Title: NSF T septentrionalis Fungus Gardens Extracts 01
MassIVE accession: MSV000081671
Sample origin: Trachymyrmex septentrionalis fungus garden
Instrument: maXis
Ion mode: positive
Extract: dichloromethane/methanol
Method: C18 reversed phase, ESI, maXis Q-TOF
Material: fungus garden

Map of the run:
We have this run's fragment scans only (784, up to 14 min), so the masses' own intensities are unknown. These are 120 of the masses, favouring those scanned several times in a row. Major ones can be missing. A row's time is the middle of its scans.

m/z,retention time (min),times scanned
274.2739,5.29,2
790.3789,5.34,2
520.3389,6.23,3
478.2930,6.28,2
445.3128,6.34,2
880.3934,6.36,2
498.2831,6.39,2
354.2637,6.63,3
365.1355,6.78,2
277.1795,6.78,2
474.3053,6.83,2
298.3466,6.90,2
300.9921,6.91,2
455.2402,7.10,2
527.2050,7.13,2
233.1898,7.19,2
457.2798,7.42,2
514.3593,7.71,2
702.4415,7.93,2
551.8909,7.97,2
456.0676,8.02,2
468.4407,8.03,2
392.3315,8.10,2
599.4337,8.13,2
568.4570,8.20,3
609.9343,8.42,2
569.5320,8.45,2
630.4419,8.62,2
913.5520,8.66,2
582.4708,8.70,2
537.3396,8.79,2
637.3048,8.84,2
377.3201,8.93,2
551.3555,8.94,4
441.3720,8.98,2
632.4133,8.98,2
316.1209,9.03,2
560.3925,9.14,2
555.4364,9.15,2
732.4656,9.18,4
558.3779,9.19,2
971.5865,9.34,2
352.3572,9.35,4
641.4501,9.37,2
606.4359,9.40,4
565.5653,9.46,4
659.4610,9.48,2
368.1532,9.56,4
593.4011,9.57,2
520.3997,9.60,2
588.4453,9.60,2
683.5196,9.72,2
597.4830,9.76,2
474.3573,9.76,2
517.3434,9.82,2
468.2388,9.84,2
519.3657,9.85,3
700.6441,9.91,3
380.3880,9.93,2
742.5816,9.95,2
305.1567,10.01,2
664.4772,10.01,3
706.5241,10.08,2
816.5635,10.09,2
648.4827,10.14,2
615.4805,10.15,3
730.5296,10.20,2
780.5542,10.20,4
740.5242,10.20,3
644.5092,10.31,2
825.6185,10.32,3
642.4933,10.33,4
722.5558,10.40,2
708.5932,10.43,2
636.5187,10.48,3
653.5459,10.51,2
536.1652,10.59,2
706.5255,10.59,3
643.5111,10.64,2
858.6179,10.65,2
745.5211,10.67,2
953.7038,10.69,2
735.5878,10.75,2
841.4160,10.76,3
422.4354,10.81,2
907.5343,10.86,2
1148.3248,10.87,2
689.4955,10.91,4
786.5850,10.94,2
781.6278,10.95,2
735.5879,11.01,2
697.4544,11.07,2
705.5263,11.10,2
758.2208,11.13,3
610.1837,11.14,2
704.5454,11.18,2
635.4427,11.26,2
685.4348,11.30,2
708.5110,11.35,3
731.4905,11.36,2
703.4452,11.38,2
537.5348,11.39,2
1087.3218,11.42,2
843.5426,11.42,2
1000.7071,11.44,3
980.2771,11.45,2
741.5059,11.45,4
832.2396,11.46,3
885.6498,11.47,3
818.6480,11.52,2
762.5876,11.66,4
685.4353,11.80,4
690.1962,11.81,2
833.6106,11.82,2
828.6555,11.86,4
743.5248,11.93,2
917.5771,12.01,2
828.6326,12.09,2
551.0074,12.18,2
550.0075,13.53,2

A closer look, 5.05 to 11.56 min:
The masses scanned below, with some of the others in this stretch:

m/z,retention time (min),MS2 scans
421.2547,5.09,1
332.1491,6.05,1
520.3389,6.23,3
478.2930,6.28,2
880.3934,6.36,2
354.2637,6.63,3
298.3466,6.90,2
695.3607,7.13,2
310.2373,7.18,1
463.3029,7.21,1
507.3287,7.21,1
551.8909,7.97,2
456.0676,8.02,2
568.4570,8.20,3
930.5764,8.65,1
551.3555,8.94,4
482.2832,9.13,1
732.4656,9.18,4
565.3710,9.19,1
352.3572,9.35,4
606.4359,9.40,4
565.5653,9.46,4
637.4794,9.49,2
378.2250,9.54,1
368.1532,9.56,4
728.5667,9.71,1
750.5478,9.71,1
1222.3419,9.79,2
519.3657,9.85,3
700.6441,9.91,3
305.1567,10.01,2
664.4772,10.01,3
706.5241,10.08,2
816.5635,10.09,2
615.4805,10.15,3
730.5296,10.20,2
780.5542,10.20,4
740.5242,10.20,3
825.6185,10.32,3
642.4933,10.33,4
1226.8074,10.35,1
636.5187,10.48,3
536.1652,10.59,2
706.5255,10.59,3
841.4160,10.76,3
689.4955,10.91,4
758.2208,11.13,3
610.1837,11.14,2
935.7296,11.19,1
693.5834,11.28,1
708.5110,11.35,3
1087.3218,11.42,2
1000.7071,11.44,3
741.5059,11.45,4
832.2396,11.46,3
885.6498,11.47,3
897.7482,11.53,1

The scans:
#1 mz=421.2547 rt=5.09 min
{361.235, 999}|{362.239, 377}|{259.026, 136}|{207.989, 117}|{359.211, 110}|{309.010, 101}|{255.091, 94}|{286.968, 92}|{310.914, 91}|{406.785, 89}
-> Ion formula C22H38NaO6+; adduct and structure open. This scan alone may not settle the call. Confidence 0.91.
Fragment ions: 361.235: C20H34NaO4+ (C2H4O2 lost)

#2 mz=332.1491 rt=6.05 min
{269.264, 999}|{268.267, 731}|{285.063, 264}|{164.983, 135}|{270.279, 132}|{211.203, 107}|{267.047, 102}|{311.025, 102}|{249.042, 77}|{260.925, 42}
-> Best ion formula, uncertain: C18H22NO5+. This ion alone may not settle the call. Much of the strong signal is not assigned to this ion.

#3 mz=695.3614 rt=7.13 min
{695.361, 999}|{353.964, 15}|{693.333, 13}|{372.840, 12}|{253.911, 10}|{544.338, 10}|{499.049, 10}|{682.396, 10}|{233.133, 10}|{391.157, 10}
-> Ion formula C34H56NaO13+; adduct and structure open. This ion alone may not settle the call.

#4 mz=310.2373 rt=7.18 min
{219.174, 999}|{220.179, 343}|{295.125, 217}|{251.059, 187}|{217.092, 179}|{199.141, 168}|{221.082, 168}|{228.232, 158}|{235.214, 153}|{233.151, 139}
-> Best ion formula, uncertain: C18H32NO3+.

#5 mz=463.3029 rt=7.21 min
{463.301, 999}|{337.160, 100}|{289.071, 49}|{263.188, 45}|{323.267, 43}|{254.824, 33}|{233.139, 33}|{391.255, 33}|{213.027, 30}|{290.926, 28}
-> Best ion formula, uncertain: C25H44NaO6+. This ion alone may not settle the call.

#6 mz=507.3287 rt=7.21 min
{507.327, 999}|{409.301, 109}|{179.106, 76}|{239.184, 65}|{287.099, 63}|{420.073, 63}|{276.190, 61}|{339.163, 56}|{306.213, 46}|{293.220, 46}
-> Best ion formula, uncertain: C27H48NaO7+. This ion alone may not settle the call.

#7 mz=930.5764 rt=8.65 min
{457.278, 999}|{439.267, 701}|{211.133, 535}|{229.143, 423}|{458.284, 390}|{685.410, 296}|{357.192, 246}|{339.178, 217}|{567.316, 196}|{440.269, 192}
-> Best ion formula, uncertain: C48H84NO16+. Confidence 0.84.
Fragment ions: 211.133: C12H19O3+; 229.143: C12H21O4+; 339.178: C18H27O6+; 357.192: C18H29O7+; 439.267: C24H39O7+; 457.278: C24H41O8+; 567.316: C30H47O10+

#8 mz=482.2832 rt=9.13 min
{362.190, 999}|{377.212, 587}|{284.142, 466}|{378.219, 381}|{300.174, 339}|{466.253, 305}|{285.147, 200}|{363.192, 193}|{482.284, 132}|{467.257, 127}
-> Ion C36H36N+, likely [M+H]+ of C36H35N; structure open. Confidence 0.83.
Chance of each structure for C36H35N [M+H]+: N,4-bis(1-phenylethyl)-N-[4-(1-phenylethyl)phenyl]aniline, CC(c1ccccc1)c1ccc(N(c2ccc(C(C)c3ccccc3)cc2)C(C)c2ccccc2)cc1 17%; none of these 83%
Fragment ions: 284.142: C21H18N+; 300.174: C22H22N+; 362.190: C27H24N+; 377.212: C28H27N+•; 466.253: C35H32N+ (CH4 lost); 482.284: C36H36N+ (precursor)

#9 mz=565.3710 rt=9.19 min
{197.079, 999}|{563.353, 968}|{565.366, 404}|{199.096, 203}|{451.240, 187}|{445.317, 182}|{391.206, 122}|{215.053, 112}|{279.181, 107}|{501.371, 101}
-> Best ion formula, uncertain: C30H54NaO8+. Confidence 0.57.
Fragment ions: 197.079: C8H14NaO4+; 199.096: C10H15O4+; 215.053: C7H12NaO6+; 279.181: C13H27O6+; 445.317: C24H45O7+; 565.366: C30H54NaO8+ (precursor)

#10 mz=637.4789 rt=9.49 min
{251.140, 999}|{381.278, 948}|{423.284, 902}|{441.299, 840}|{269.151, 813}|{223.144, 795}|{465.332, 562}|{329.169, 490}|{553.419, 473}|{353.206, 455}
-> No confident match or formula.

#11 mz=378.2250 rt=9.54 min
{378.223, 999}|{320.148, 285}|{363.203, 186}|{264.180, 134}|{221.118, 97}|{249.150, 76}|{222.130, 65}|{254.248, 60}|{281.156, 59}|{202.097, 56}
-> Best ion formula, uncertain: C25H32NS+. This scan alone may not settle the call.

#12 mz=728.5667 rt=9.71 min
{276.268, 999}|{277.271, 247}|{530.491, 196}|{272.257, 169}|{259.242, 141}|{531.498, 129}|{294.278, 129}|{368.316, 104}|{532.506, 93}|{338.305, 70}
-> [M+H]+ of HexCer 35:2;O3, C41H77NO9. Confidence 0.95.
Fragment ions: 259.242: C19H31+; 276.268: C19H34N+; 294.278: C19H36NO+; 338.305: C21H40NO2+; 368.316: C22H42NO3+; 530.491: C35H64NO2+; 531.498: C32H67O5+; 532.506: C35H66NO2+

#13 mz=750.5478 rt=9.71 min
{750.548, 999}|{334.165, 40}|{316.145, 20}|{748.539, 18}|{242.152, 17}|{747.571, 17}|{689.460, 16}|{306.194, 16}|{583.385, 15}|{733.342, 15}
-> Appears at about the same time as scan 12, and together they fit one molecule, C41H77NO9, as [M+H]+ there and [M+Na]+ here. That would make the ion C41H77NNaO9+.

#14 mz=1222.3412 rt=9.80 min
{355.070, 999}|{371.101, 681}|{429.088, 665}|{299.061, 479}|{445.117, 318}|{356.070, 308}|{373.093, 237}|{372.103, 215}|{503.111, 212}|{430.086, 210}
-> Reads as siloxane background ion. Confidence 0.95.

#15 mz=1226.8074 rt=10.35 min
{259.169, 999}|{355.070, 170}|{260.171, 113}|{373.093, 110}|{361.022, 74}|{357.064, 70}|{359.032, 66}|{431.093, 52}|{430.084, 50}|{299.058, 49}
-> Best ion formula, uncertain: C61H109N11NaO13+. Confidence 0.57.
Fragment ions: 259.169: C17H23O2+

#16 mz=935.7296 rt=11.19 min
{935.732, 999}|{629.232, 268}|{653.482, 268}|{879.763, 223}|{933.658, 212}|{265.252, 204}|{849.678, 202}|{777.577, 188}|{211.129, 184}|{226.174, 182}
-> Best ion formula, uncertain: C57H100NaO8+. This ion alone may not settle the call.

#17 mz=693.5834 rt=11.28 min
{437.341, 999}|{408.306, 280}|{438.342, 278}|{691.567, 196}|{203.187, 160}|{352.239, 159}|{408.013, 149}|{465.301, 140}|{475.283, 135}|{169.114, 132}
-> Best ion formula, uncertain: C46H77O4+. This scan alone may not settle the call.

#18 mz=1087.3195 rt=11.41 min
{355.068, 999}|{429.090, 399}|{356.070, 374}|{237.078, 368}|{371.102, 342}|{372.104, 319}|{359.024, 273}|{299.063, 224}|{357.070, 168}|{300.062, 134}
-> Reads as siloxane background ion. Confidence 0.95.

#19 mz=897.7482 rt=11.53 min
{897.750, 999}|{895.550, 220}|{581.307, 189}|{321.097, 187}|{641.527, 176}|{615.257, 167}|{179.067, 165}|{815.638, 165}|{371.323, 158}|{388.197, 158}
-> Best ion formula, uncertain: C55H102NaO7+. This ion alone may not settle the call. Much of the strong signal is not assigned to this ion.

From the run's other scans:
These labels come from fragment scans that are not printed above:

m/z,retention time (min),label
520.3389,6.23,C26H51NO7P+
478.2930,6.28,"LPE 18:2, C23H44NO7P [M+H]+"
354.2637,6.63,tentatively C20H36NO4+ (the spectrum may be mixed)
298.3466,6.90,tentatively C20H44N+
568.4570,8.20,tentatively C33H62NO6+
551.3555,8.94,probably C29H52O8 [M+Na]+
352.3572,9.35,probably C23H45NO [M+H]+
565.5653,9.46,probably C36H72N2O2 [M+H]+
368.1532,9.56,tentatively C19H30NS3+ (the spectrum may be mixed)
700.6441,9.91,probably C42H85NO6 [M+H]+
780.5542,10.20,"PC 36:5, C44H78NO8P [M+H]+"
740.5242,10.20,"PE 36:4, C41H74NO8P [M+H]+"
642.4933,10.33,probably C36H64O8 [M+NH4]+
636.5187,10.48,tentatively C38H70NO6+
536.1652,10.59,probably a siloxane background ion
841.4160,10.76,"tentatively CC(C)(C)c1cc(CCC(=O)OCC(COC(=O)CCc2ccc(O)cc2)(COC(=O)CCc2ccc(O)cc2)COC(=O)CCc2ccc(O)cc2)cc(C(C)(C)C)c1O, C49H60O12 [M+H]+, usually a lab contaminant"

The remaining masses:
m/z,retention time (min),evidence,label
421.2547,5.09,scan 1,probably C22H38NaO6+
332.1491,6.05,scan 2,tentatively C18H22NO5+ (the spectrum may be mixed)
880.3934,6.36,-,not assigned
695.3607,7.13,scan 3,probably C34H56NaO13+
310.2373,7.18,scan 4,tentatively C18H32NO3+
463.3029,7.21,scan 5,tentatively C25H44NaO6+
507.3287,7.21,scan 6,tentatively C27H48NaO7+
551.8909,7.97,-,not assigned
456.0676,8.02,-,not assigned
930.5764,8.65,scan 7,tentatively C48H84NO16+
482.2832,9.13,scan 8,probably C36H35N [M+H]+
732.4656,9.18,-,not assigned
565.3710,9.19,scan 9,tentatively C30H54NaO8+
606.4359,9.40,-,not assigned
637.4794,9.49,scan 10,not assigned
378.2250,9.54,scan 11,tentatively C25H32NS+
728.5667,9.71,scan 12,"HexCer 35:2;O3, C41H77NO9 [M+H]+"
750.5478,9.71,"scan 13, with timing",probably [M+Na]+ of the molecule that gives 728.5667 (HexCer 35:2;O3)
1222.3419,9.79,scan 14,probably a siloxane background ion
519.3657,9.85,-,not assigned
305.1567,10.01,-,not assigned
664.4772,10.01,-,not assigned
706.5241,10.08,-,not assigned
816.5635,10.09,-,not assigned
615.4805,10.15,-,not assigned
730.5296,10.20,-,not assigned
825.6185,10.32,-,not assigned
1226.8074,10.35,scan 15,tentatively C61H109N11NaO13+
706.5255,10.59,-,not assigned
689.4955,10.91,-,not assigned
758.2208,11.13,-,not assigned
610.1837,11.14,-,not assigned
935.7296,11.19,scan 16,tentatively C57H100NaO8+
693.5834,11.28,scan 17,tentatively C46H77O4+
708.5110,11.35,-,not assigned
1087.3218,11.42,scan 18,probably a siloxane background ion
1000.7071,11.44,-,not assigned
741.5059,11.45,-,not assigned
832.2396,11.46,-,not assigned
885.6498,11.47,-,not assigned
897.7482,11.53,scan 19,tentatively C55H102NaO7+ (the spectrum may be mixed)

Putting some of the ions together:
- At 9.71 min, 2 masses probably come from one molecule, HexCer 35:2;O3 (C41H77NO9): 728.5667 [M+H]+ and 750.5478 [M+Na]+.